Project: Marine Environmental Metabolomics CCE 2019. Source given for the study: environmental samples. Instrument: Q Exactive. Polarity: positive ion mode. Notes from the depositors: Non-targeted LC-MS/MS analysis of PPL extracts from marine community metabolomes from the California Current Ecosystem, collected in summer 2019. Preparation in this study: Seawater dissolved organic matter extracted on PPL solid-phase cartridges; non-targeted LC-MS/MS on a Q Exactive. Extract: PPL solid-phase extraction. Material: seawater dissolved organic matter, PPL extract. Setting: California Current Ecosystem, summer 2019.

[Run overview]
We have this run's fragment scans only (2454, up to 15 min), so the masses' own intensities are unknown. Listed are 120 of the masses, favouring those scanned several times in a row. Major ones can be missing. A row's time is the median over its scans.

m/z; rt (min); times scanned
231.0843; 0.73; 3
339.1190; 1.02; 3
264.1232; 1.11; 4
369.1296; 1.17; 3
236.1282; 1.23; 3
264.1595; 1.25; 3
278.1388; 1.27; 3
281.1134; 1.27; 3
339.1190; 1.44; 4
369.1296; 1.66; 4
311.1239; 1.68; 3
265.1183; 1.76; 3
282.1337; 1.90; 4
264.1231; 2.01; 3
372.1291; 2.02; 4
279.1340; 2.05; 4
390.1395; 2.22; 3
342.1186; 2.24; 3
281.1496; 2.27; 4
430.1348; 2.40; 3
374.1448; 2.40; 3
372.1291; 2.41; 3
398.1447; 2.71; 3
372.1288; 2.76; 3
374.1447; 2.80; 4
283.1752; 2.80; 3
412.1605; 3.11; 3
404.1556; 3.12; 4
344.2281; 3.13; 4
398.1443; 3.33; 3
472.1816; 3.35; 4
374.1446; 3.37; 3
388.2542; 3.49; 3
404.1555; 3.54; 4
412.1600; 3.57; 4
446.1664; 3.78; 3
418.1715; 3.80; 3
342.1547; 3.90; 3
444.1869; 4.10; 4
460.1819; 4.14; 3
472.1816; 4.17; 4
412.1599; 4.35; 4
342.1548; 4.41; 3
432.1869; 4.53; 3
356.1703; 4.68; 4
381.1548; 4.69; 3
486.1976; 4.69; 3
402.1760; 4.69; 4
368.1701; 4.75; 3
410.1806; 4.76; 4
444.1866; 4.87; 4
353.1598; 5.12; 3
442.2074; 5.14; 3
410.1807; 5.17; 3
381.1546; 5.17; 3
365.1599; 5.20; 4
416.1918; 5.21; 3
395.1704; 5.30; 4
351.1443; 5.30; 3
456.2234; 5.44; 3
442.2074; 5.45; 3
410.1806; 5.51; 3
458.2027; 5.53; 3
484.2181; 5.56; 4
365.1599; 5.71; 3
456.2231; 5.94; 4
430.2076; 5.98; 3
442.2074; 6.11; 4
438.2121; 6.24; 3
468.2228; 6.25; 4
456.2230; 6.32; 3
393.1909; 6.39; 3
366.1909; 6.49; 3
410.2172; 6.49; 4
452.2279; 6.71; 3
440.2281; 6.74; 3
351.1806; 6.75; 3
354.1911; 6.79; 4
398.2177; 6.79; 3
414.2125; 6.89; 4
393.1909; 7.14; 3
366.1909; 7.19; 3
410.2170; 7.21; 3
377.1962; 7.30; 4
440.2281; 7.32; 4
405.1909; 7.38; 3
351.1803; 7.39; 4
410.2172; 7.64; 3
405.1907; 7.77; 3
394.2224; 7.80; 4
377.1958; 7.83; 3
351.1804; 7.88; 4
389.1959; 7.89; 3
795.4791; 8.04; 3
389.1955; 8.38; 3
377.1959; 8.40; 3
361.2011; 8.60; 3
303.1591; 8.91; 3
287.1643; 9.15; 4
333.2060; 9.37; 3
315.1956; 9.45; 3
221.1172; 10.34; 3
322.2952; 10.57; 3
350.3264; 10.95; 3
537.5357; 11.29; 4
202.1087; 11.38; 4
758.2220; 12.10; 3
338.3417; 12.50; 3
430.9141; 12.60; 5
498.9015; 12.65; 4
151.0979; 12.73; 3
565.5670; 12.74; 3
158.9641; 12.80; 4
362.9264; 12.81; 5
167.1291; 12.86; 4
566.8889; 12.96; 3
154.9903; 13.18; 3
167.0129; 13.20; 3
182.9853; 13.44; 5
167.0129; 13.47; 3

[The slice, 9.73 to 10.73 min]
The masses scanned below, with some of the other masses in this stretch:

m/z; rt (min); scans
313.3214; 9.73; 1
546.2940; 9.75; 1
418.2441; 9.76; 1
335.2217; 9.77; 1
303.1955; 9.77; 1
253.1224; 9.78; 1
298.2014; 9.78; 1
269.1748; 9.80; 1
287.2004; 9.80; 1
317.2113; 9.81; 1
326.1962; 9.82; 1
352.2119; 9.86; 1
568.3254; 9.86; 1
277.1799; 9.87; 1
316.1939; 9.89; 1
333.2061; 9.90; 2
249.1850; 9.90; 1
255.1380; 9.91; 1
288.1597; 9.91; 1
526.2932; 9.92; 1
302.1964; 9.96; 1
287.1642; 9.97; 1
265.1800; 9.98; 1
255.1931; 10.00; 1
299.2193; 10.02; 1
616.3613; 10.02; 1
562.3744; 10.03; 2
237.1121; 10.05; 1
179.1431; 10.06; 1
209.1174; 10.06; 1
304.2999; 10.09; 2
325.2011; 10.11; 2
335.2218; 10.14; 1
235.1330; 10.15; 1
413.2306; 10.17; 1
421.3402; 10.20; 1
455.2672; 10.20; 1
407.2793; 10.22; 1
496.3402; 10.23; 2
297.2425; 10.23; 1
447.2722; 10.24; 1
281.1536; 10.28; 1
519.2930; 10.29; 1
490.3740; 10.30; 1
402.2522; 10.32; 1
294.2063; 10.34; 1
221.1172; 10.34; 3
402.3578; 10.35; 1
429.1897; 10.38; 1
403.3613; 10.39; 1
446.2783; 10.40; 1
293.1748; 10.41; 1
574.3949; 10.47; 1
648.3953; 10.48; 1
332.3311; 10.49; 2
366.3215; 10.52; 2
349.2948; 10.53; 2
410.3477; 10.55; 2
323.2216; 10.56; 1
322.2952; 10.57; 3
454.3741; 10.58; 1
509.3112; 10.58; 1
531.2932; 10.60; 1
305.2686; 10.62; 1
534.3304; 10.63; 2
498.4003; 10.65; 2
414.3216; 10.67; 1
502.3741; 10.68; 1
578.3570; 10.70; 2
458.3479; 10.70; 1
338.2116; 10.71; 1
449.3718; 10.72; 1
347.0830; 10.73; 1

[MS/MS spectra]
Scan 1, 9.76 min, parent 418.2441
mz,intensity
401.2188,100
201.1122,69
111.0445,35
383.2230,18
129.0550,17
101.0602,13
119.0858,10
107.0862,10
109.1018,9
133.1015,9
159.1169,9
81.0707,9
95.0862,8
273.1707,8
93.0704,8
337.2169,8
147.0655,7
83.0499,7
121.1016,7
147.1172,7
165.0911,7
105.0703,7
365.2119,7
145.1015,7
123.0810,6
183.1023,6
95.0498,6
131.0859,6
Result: The ion is C20H36NO8+. Confidence 0.98.
Annotated peaks: 401.2188: C20H33O8+ loss of NH3; 273.1707: C14H25O5+; 201.1122: C10H17O4+; 183.1023: C10H15O3+; 165.0911: C10H13O2+; 159.1169: C12H15+; 147.1172: C11H15+; 147.0655: C6H11O4+; 133.1015: C10H13+; 131.0859: C10H11+; 129.0550: C6H9O3+; 123.0810: C8H11O+; 121.1016: C9H13+; 119.0858: C9H11+; 111.0445: C6H7O2+; 109.1018: C8H13+; 107.0862: C8H11+; 105.0703: C8H9+; 101.0602: C5H9O2+; 95.0862: C7H11+; 95.0498: C6H7O+; 93.0704: C7H9+; 83.0499: C5H7O+; 81.0707: C6H9+

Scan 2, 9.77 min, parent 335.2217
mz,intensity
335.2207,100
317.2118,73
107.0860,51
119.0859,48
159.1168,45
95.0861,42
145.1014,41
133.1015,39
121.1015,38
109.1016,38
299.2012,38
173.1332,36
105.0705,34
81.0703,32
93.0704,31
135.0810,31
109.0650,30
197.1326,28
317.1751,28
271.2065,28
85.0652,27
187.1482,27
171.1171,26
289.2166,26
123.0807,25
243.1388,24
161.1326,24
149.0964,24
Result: Level 3: related to the [M+H-2H2O]+ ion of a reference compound, CC1CCC2(CO)C(C(=O)O)=CCCC2C1(C)CCC(CO)CCO, with +O (+15.9949 Da). 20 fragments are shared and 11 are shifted. That gives C20H31O4+. The scaffold is a hypothesis.
Annotated peaks: 335.2207: precursor; 317.2118: C20H29O3+ loss of H2O; 299.2012: C20H27O2+ loss of 2 H2O; 289.2166: C19H29O2+ loss of CH2O2; 271.2065: C19H27O+ loss of CH2O2 + H2O; 187.1482: C14H19+; 173.1332: C13H17+; 171.1171: C13H15+; 161.1326: C12H17+; 159.1168: C12H15+; 149.0964: C10H13O+; 135.0810: C9H11O+; 133.1015: C10H13+; 123.0807: C8H11O+; 121.1015: C9H13+; 119.0859: C9H11+; 109.1016: C8H13+; 109.0650: C7H9O+; 107.0860: C8H11+; 105.0705: C8H9+; 95.0861: C7H11+; 93.0704: C7H9+; 85.0652: C5H9O+; 81.0703: C6H9+

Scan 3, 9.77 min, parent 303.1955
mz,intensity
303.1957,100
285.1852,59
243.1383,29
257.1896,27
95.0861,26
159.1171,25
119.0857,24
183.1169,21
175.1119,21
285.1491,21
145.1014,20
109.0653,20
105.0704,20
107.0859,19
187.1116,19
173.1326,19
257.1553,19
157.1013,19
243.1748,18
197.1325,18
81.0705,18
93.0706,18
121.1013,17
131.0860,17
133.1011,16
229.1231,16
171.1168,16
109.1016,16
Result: The ion is C19H27O3+. Confidence 1.00.
Annotated peaks: 303.1957: precursor; 285.1852: C19H25O2+ loss of H2O; 257.1553: C17H21O2+ loss of C2H6O; 243.1748: C17H23O+ loss of C2H4O2; 243.1383: C16H19O2+ loss of C3H8O; 229.1231: C15H17O2+ loss of C4H10O; 197.1325: C15H17+; 187.1116: C13H15O+; 183.1169: C14H15+; 175.1119: C12H15O+; 173.1326: C13H17+; 171.1168: C13H15+; 159.1171: C12H15+; 157.1013: C12H13+; 133.1011: C10H13+; 131.0860: C10H11+; 121.1013: C9H13+; 119.0857: C9H11+; 109.1016: C8H13+; 109.0653: C7H9O+; 107.0859: C8H11+; 105.0704: C8H9+; 95.0861: C7H11+; 93.0706: C7H9+; 81.0705: C6H9+

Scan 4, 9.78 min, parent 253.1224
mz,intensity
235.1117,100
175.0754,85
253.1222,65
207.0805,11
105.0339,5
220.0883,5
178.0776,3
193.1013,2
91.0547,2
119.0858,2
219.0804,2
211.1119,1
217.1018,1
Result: Likely formula C17H16O2 ([M+H]+, ion C17H17O2+). Confidence 0.99.
Annotated peaks: 253.1222: precursor; 235.1117: C17H15O+ loss of H2O; 207.0805: C15H11O+ loss of C2H6O; 175.0754: C11H11O2+ loss of C6H6; 105.0339: C7H5O+

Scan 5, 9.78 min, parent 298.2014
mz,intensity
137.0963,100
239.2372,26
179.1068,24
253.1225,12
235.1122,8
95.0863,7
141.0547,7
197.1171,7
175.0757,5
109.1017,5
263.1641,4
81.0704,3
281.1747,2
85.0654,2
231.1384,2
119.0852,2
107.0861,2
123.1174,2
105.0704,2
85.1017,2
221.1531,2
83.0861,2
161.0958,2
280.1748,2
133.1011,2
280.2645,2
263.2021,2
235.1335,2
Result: Likely formula C16H24O4 ([M+NH4]+, ion C16H28NO4+). Confidence 0.90.
Annotated peaks: 197.1171: C11H17O3+; 179.1068: C11H15O2+; 141.0547: C7H9O3+; 137.0963: C9H13O+; 109.1017: C8H13+; 95.0863: C7H11+

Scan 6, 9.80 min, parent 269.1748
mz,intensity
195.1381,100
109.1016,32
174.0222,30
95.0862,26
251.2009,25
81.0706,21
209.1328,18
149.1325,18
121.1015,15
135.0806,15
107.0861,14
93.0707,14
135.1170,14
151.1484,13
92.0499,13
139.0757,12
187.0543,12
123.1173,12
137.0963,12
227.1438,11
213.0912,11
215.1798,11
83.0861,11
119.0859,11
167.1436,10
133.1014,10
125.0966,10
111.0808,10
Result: The ion is C15H25O4+. Confidence 0.99.
Annotated peaks: 195.1381: C12H19O2+ loss of C3H6O2; 167.1436: C11H19O+; 151.1484: C11H19+; 149.1325: C11H17+; 139.0757: C8H11O2+; 137.0963: C9H13O+; 135.1170: C10H15+; 135.0806: C9H11O+; 133.1014: C10H13+; 125.0966: C8H13O+; 123.1173: C9H15+; 121.1015: C9H13+; 119.0859: C9H11+; 111.0808: C7H11O+; 109.1016: C8H13+; 107.0861: C8H11+; 95.0862: C7H11+; 93.0707: C7H9+; 83.0861: C6H11+; 81.0706: C6H9+

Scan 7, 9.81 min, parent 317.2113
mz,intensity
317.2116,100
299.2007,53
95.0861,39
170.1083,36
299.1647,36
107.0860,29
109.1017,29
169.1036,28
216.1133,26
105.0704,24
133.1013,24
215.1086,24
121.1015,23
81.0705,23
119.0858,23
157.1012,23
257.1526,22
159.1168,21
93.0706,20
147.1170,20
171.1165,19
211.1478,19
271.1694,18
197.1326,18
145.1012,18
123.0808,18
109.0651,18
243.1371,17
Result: The ion is C20H29O3+. Confidence 1.00.
Annotated peaks: 317.2116: precursor; 299.2007: C20H27O2+ loss of H2O; 271.1694: C18H23O2+ loss of C2H6O; 197.1326: C15H17+; 171.1165: C13H15+; 159.1168: C12H15+; 157.1012: C12H13+; 147.1170: C11H15+; 133.1013: C10H13+; 123.0808: C8H11O+; 121.1015: C9H13+; 119.0858: C9H11+; 109.1017: C8H13+; 109.0651: C7H9O+; 107.0860: C8H11+; 105.0704: C8H9+; 95.0861: C7H11+; 93.0706: C7H9+; 81.0705: C6H9+

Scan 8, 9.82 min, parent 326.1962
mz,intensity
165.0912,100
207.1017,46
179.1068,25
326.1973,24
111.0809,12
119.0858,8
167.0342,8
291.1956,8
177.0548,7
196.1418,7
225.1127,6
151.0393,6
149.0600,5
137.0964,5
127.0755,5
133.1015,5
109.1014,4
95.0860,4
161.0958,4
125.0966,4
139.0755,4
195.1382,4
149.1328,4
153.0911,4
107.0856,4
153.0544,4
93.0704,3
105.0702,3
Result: The ion is C17H28NO5+. Confidence 0.92.
Annotated peaks: 326.1973: precursor; 225.1127: C12H17O4+; 207.1017: C12H15O3+; 195.1382: C12H19O2+; 179.1068: C11H15O2+; 177.0548: C10H9O3+; 167.0342: C8H7O4+; 165.0912: C10H13O2+; 161.0958: C11H13O+; 153.0911: C9H13O2+; 151.0393: C8H7O3+; 149.1328: C11H17+; 149.0600: C9H9O2+; 139.0755: C8H11O2+; 137.0964: C9H13O+; 133.1015: C10H13+; 127.0755: C7H11O2+; 125.0966: C8H13O+; 119.0858: C9H11+; 111.0809: C7H11O+; 109.1014: C8H13+; 107.0856: C8H11+; 95.0860: C7H11+

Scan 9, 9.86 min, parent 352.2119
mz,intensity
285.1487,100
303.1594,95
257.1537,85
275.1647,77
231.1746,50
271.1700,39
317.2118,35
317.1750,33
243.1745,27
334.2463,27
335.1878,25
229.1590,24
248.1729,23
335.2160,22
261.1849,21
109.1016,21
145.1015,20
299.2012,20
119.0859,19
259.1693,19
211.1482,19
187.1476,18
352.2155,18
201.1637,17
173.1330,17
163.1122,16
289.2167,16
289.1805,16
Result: Likely formula C19H26O5 ([M+NH4]+, ion C19H30NO5+). Confidence 0.99.
Annotated peaks: 352.2155: precursor; 317.1750: C19H25O4+ loss of H2O + NH3; 303.1594: C18H23O4+; 289.1805: C18H25O3+ loss of CH5NO2; 285.1487: C18H21O3+; 275.1647: C17H23O3+ loss of C2H7NO2; 271.1700: C18H23O2+; 261.1849: C17H25O2+ loss of C2H5NO3; 259.1693: C17H23O2+ loss of C2H7NO3; 257.1537: C17H21O2+; 243.1745: C17H23O+; 231.1746: C16H23O+; 229.1590: C16H21O+; 211.1482: C16H19+; 201.1637: C15H21+; 173.1330: C13H17+; 163.1122: C11H15O+; 119.0859: C9H11+; 109.1016: C8H13+

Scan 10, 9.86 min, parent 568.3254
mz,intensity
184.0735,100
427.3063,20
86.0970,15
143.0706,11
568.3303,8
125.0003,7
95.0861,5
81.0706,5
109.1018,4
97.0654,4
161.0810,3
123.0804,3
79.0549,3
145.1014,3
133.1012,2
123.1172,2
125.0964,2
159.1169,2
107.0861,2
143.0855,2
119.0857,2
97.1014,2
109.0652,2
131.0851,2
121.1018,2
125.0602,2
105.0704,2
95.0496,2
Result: Best ion formula, uncertain: C26H51NO10P+. Confidence 0.67.
Annotated peaks: 568.3303: precursor; 427.3063: C24H43O6+; 184.0735: C5H15NO4P+; 143.0706: C7H11O3+; 125.0003: C2H6O4P+; 109.1018: C8H13+; 95.0861: C7H11+; 86.0970: C5H12N+; 81.0706: C6H9+

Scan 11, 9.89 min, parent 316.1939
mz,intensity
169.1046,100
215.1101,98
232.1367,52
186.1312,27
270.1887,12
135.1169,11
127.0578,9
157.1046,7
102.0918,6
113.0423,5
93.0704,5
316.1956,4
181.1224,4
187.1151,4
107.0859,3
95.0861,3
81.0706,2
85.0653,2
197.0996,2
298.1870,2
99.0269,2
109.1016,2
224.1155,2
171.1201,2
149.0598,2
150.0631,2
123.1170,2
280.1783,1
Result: Likely formula C16H29NO3S ([M+H]+, ion C16H30NO3S+). Confidence 0.94.
Annotated peaks: 316.1956: precursor; 270.1887: C15H28NOS+ loss of CH2O2; 232.1367: C11H22NO2S+ loss of C5H8O; 215.1101: C11H19O2S+; 186.1312: C10H20NS+; 169.1046: C10H17S+; 157.1046: C9H17S+; 135.1169: C10H15+; 127.0578: C7H11S+; 113.0423: C6H9S+; 102.0918: C5H12NO+; 93.0704: C7H9+

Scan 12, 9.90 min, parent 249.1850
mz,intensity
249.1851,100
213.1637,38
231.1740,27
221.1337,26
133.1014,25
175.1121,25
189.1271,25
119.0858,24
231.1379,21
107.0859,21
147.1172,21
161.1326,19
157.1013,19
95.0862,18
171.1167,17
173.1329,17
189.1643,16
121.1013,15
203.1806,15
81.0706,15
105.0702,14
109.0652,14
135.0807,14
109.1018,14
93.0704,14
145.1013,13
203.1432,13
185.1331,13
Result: The ion is C16H25O2+. Confidence 1.00.
Annotated peaks: 249.1851: precursor; 213.1637: C16H21+ loss of 2 H2O; 203.1806: C15H23+ loss of CH2O2; 203.1432: C14H19O+ loss of C2H6O; 189.1643: C14H21+ loss of C2H4O2; 189.1271: C13H17O+ loss of C3H8O; 185.1331: C14H17+; 175.1121: C12H15O+ loss of C4H10O; 173.1329: C13H17+ loss of C3H8O2; 171.1167: C13H15+; 161.1326: C12H17+ loss of C4H8O2; 147.1172: C11H15+; 135.0807: C9H11O+; 133.1014: C10H13+; 121.1013: C9H13+; 119.0858: C9H11+; 109.1018: C8H13+; 109.0652: C7H9O+; 107.0859: C8H11+; 105.0702: C8H9+; 95.0862: C7H11+; 93.0704: C7H9+; 81.0706: C6H9+

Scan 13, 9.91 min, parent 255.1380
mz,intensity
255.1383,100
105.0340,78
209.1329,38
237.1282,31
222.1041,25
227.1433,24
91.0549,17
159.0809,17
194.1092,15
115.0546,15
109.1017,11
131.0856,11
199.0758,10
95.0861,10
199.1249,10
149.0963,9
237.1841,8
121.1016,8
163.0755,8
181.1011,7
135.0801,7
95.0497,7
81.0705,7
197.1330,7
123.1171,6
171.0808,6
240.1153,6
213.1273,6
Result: The ion is C17H19O2+. Confidence 1.00.
Annotated peaks: 255.1383: precursor; 237.1282: C17H17O+ loss of H2O; 227.1433: C16H19O+ loss of CO; 222.1041: C16H14O+•; 213.1273: C15H17O+ loss of C2H2O; 209.1329: C16H17+ loss of CH2O2; 199.0758: C13H11O2+ loss of C4H8; 197.1330: C15H17+ loss of C2H2O2; 194.1092: C15H14+•; 181.1011: C14H13+ loss of C3H6O2; 171.0808: C12H11O+ loss of C5H8O; 163.0755: C10H11O2+ loss of C7H8; 159.0809: C11H11O+ loss of C6H8O; 149.0963: C10H13O+; 135.0801: C9H11O+; 131.0856: C10H11+; 123.1171: C9H15+; 121.1016: C9H13+; 115.0546: C9H7+; 109.1017: C8H13+; 105.0340: C7H5O+; 95.0861: C7H11+; 95.0497: C6H7O+; 91.0549: C7H7+; 81.0705: C6H9+

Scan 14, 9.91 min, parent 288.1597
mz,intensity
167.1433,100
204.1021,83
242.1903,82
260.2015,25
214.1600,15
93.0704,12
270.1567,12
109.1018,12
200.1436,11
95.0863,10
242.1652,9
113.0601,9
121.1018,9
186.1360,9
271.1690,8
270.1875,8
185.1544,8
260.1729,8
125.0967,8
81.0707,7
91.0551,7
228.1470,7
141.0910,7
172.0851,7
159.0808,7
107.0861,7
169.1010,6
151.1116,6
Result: Likely formula C17H21NO3 ([M+H]+, ion C17H22NO3+). Confidence 0.76.
Annotated peaks: 214.1600: C15H20N+ loss of C2H2O3; 204.1021: C12H14NO2+ loss of C5H8O; 200.1436: C14H18N+ loss of C3H4O3; 169.1010: C13H13+; 167.1433: C11H19O+; 159.0808: C11H11O+; 151.1116: C10H15O+; 141.0910: C8H13O2+; 125.0967: C8H13O+; 121.1018: C9H13+; 113.0601: C6H9O2+; 109.1018: C8H13+; 107.0861: C8H11+; 95.0863: C7H11+; 93.0704: C7H9+; 91.0551: C7H7+; 81.0707: C6H9+

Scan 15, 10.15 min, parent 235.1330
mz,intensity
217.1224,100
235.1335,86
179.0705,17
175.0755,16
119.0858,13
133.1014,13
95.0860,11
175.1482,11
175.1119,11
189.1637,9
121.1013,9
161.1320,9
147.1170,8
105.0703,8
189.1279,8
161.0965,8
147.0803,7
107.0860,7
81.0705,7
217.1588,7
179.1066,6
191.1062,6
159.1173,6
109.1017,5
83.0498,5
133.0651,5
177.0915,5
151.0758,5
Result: Likely formula C14H18O3 ([M+H]+, ion C14H19O3+). Confidence 0.87.
Annotated peaks: 235.1335: precursor; 217.1224: C14H17O2+ loss of H2O; 189.1279: C13H17O+ loss of CH2O2; 179.1066: C11H15O2+ loss of C3H4O; 179.0705: C10H11O3+ loss of C4H8; 177.0915: C11H13O2+ loss of C3H6O; 175.1119: C12H15O+ loss of C2H4O2; 175.0755: C11H11O2+ loss of C3H8O; 161.0965: C11H13O+ loss of C3H6O2; 159.1173: C12H15+ loss of C2H4O3; 151.0758: C9H11O2+ loss of C5H8O; 147.1170: C11H15+ loss of C3H4O3; 147.0803: C10H11O+ loss of C4H8O2; 133.1014: C10H13+; 133.0651: C9H9O+; 121.1013: C9H13+; 119.0858: C9H11+; 109.1017: C8H13+; 107.0860: C8H11+; 105.0703: C8H9+; 95.0860: C7H11+; 83.0498: C5H7O+; 81.0705: C6H9+

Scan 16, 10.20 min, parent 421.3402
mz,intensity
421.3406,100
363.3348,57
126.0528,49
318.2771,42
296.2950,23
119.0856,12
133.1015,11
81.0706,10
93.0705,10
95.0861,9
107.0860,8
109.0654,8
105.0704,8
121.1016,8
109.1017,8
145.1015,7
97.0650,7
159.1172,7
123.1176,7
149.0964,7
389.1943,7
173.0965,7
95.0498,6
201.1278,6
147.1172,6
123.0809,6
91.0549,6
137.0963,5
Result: Likely formula C23H46N2O3 ([M+Na]+, ion C23H46N2NaO3+). Confidence 0.75.
Possible structures for C23H46N2O3 [M+Na]+ (probability): pendecamaine, CCCCCCCCCCCCCCCC(=O)NCCC[N+](C)(C)CC(=O)[O-], p=52%; CCCCCCCCC(CCCCCC)C([O-])=NCCC[N+](C)(C)CC(=O)O, p=7%; other, p=41%
Annotated peaks: 421.3406: precursor; 318.2771: C19H37NNaO+; 296.2950: C19H38NO+; 201.1278: C14H17O+; 173.0965: C12H13O+; 159.1172: C12H15+; 149.0964: C10H13O+; 147.1172: C11H15+; 137.0963: C9H13O+; 133.1015: C10H13+; 126.0528: C4H9NNaO2+; 123.1176: C9H15+; 123.0809: C8H11O+; 121.1016: C9H13+; 119.0856: C9H11+; 109.1017: C8H13+; 109.0654: C7H9O+; 107.0860: C8H11+; 105.0704: C8H9+; 97.0650: C6H9O+; 95.0861: C7H11+; 95.0498: C6H7O+; 93.0705: C7H9+; 91.0549: C7H7+; 81.0706: C6H9+

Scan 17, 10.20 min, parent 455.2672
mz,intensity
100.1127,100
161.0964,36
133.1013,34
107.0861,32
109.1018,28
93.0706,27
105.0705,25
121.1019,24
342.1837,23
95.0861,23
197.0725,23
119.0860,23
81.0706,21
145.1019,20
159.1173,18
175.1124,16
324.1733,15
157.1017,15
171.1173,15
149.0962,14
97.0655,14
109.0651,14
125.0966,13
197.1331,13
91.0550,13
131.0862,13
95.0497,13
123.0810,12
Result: Low-mass fragments fit 171.1173 C13H15+, 161.0964 C11H13O+, 159.1173 C12H15+, 157.1017 C12H13+, 149.0962 C10H13O+, 133.1013 C10H13+, 131.0862 C10H11+, 125.0966 C8H13O+, 123.0810 C8H11O+, 121.1019 C9H13+, 119.0860 C9H11+, 109.1018 C8H13+, 109.0651 C7H9O+, 107.0861 C8H11+, 105.0705 C8H9+, 100.1127 C6H14N+, 97.0655 C6H9O+, 95.0861 C7H11+, 95.0497 C6H7O+, 93.0706 C7H9+, 91.0550 C7H7+, 81.0706 C6H9+. Tentative formulas, best first: C28H36N2NaO2+, score 0.08.

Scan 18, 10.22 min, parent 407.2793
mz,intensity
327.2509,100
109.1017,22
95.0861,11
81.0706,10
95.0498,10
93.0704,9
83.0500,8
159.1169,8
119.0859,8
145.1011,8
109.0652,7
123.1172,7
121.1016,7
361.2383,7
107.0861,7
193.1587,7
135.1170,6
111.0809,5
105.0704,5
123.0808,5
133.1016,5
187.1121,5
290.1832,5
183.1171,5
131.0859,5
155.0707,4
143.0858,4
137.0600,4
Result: Likely formula C24H38O5 ([M+H]+, ion C24H39O5+).

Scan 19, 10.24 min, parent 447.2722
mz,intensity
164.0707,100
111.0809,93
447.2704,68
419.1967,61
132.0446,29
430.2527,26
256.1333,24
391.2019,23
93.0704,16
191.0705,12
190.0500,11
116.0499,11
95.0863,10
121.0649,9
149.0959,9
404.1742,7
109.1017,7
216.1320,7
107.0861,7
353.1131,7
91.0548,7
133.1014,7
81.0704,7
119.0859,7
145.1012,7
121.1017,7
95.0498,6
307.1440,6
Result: Low-mass fragments fit 133.1014 C10H13+, 132.0446 C8H6NO+, 121.1017 C9H13+, 121.0649 C8H9O+, 119.0859 C9H11+, 116.0499 C8H6N+, 111.0809 C7H11O+, 109.1017 C8H13+, 107.0861 C8H11+, 95.0863 C7H11+, 95.0498 C6H7O+, 93.0704 C7H9+, 91.0548 C7H7+, 81.0704 C6H9+.

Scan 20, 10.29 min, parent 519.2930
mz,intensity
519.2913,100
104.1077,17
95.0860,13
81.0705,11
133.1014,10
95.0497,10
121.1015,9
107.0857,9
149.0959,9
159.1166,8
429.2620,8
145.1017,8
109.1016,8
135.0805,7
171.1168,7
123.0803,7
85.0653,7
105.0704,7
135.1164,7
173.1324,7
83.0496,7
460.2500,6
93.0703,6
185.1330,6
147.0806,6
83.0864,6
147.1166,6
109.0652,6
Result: Tentative formulas, best first: C31H37F2N4O+, score 0.80. If right, neutral C31H36F2N4O, [M+H]+. Assuming C31H37F2N4O+: fragment formulas: 185.1330 C14H17+, 173.1324 C13H17+, 171.1168 C13H15+, 159.1166 C12H15+, 149.0959 C10H13O+, 147.1166 C11H15+, 147.0806 C10H11O+, 135.1164 C10H15+, 135.0805 C9H11O+, 133.1014 C10H13+, 123.0803 C8H11O+, 121.1015 C9H13+, 109.1016 C8H13+, 109.0652 C7H9O+, 107.0857 C8H11+, 105.0704 C8H9+, 104.1077 C5H14NO+, 95.0860 C7H11+, 95.0497 C6H7O+, 93.0703 C7H9+, 85.0653 C5H9O+, 83.0864 C6H11+, 83.0496 C5H7O+, 81.0705 C6H9+.

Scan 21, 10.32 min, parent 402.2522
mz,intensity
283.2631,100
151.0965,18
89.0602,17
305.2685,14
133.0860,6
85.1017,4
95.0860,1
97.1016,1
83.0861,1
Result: Best ion formula, uncertain: C17H40NO7S+. Much of the strong signal is not assigned to this ion.

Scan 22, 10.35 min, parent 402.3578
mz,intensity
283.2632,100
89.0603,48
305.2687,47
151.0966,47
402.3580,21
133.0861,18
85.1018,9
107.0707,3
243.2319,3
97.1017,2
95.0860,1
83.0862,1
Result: Best ion formula, uncertain: C23H48NO4+.

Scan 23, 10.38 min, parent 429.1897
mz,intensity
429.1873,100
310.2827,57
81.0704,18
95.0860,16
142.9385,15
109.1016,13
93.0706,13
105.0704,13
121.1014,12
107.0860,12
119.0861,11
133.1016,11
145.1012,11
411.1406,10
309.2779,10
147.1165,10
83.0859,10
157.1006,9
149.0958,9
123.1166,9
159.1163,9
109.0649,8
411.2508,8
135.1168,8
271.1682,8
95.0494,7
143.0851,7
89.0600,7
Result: Low-mass fragments fit 133.1016 C10H13+, 121.1014 C9H13+, 119.0861 C9H11+, 109.1016 C8H13+, 109.0649 C7H9O+, 107.0860 C8H11+, 105.0704 C8H9+, 95.0860 C7H11+, 95.0494 C6H7O+, 93.0706 C7H9+, 89.0600 C4H9O2+, 83.0859 C6H11+, 81.0704 C6H9+.

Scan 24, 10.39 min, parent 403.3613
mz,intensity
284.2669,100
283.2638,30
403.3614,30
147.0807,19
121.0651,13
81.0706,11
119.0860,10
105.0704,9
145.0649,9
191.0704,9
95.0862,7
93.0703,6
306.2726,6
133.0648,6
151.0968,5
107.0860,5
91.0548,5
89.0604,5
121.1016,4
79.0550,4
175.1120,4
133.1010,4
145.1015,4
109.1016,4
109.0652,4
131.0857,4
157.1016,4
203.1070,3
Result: Best ion formula, uncertain: C23H48NO4+. What was isolated is the M+1 isotope of that ion.

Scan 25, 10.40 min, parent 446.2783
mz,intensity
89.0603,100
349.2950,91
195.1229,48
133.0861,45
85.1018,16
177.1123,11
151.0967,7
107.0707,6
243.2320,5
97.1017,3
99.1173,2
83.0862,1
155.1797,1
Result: Tentatively CCCCCCCCCCCOCCOCCOCCOCCOS(=O)(=O)O or a related isomer (C19H40O8S, [M+NH4]+). Confidence 0.60.
Annotated peaks: 243.2320: C15H31O2+; 195.1229: C8H19O5+; 177.1123: C8H17O4+; 151.0967: C6H15O4+; 133.0861: C6H13O3+; 107.0707: C4H11O3+; 89.0603: C4H9O2+; 85.1018: C6H13+

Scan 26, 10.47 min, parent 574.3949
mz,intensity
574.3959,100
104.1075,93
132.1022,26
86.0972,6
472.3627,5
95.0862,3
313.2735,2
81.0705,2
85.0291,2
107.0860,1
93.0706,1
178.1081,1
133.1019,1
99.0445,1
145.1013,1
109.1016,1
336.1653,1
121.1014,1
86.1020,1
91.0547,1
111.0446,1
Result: Tentative formulas, best first: C30H56NO9+, score 0.77. Assuming C30H56NO9+: fragments: 132.1022 C6H14NO2+, 104.1075 C5H14NO+, 86.0972 C5H12N+.

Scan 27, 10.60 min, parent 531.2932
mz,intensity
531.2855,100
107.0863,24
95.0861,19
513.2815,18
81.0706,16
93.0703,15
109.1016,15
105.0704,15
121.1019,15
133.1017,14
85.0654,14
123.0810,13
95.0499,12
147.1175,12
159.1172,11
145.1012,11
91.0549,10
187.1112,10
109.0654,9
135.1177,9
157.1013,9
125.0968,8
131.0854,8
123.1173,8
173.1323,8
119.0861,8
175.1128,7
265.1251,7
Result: Low-mass fragments fit 159.1172 C12H15+, 147.1175 C11H15+, 135.1177 C10H15+, 133.1017 C10H13+, 125.0968 C8H13O+, 123.1173 C9H15+, 123.0810 C8H11O+, 121.1019 C9H13+, 119.0861 C9H11+, 109.1016 C8H13+, 109.0654 C7H9O+, 107.0863 C8H11+, 105.0704 C8H9+, 95.0861 C7H11+, 95.0499 C6H7O+, 93.0703 C7H9+, 91.0549 C7H7+, 85.0654 C5H9O+, 81.0706 C6H9+. Commonly read as 91.0549 (benzyl or tropylium), though other structures fit.

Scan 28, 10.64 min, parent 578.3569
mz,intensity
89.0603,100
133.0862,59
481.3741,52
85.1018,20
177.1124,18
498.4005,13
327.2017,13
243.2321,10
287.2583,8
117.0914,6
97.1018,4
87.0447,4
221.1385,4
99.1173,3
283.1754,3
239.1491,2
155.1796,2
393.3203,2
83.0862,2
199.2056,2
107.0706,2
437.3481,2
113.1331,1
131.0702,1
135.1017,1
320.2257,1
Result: Tentatively CCCCCCCCCCCOCCOCCOCCOCCOCCOCCOCCOS(=O)(=O)O or a related isomer (C25H52O11S, [M+NH4]+). Confidence 0.52.
Annotated peaks: 481.3741: C25H53O8+ loss of H3NO3S; 327.2017: C14H31O8+; 287.2583: C17H35O3+; 243.2321: C15H31O2+; 177.1124: C8H17O4+; 133.0862: C6H13O3+; 117.0914: C6H13O2+; 97.1018: C7H13+; 89.0603: C4H9O2+; 87.0447: C4H7O2+; 85.1018: C6H13+

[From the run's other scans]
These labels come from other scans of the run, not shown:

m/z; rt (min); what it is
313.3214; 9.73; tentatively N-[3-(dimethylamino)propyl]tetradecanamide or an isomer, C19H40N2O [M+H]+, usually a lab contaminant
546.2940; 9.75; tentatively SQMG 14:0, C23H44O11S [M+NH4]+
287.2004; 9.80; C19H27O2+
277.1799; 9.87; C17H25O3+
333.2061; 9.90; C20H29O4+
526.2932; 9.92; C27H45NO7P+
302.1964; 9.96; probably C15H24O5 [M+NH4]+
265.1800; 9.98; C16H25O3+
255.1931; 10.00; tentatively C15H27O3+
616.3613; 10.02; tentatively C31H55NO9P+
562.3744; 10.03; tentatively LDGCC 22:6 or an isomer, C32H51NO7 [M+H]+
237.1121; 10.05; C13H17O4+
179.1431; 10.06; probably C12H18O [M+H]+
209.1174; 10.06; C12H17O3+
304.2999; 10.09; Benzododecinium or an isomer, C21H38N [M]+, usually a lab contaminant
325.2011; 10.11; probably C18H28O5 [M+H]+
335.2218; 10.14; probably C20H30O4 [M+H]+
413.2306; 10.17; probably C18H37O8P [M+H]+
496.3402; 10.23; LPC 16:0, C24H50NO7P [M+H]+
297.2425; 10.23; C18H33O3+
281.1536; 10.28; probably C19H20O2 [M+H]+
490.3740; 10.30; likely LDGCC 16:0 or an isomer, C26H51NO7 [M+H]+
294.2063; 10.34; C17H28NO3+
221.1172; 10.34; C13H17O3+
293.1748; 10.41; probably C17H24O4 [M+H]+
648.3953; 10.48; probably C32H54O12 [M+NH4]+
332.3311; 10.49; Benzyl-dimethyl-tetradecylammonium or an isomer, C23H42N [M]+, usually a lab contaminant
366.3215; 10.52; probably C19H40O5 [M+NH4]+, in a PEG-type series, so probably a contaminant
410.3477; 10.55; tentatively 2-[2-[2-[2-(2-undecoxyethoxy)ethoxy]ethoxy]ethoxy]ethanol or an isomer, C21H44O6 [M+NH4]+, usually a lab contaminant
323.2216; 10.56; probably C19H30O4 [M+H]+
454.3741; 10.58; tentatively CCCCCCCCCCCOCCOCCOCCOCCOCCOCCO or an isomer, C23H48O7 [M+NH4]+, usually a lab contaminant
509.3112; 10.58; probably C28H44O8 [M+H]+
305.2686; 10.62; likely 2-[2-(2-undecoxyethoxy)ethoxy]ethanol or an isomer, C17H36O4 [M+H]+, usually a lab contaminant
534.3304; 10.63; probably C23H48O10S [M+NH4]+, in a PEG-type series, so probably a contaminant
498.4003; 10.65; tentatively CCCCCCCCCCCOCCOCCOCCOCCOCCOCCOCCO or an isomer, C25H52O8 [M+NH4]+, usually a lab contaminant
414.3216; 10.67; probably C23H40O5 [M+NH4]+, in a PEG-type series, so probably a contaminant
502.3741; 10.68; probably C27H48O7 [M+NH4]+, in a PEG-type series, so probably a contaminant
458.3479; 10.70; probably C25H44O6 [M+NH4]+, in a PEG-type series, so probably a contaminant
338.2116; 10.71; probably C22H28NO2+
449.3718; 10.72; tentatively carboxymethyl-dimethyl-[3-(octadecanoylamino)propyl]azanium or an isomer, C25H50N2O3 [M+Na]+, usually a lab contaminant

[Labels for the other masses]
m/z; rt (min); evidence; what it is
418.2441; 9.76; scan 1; C20H36NO8+
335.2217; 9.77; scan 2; C20H31O4+
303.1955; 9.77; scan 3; C19H27O3+
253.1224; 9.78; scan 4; probably C17H16O2 [M+H]+
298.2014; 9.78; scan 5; probably C16H24O4 [M+NH4]+
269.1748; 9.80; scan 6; C15H25O4+
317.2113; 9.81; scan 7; C20H29O3+
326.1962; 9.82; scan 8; C17H28NO5+
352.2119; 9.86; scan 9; probably C19H26O5 [M+NH4]+
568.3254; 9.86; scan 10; tentatively C26H51NO10P+
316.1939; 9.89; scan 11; probably C16H29NO3S [M+H]+
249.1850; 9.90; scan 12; C16H25O2+
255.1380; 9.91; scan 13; C17H19O2+
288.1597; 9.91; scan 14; probably C17H21NO3 [M+H]+
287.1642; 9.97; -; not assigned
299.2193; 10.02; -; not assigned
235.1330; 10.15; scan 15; probably C14H18O3 [M+H]+
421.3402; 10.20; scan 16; probably C23H46N2O3 [M+Na]+
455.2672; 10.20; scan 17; not assigned
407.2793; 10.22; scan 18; probably C24H38O5 [M+H]+
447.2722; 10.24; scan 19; not assigned
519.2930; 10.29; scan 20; not assigned
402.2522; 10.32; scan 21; tentatively C17H40NO7S+ (the spectrum may be mixed), in a PEG-type series, so probably a contaminant
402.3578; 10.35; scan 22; tentatively C23H48NO4+
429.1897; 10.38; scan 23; not assigned
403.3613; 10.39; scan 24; perhaps an isotope peak of C23H48NO4+
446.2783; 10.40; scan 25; tentatively CCCCCCCCCCCOCCOCCOCCOCCOS(=O)(=O)O or an isomer, C19H40O8S [M+NH4]+, usually a lab contaminant
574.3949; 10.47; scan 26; not assigned
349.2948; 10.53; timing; probably [M+H]+ of the molecule that gives 366.3215 (C19H40O5), in a PEG-type series, so probably a contaminant
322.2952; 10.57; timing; probably [M+NH4]+ of the molecule that gives 305.2686 (likely 2-[2-(2-undecoxyethoxy)ethoxy]ethanol or an isomer), usually a lab contaminant
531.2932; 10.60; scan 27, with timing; probably [M+Na]+ of the molecule that gives 509.3112 (C28H44O8)
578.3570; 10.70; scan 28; tentatively CCCCCCCCCCCOCCOCCOCCOCCOCCOCCOCCOS(=O)(=O)O or an isomer, C25H52O11S [M+NH4]+, usually a lab contaminant
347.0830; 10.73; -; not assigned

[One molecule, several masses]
- At 10.52 min, 2 masses probably come from one molecule, C19H40O5, in a PEG-type series, so probably a contaminant: 366.3215 [M+NH4]+ and 349.2948 [M+H]+.
- At 10.58 min, 2 masses probably come from one molecule, C28H44O8: 509.3112 [M+H]+ and 531.2932 [M+Na]+.
- At 10.62 min, 2 masses probably come from one molecule, likely 2-[2-(2-undecoxyethoxy)ethoxy]ethanol or an isomer (C17H36O4), usually a lab contaminant: 305.2686 [M+H]+ and 322.2952 [M+NH4]+.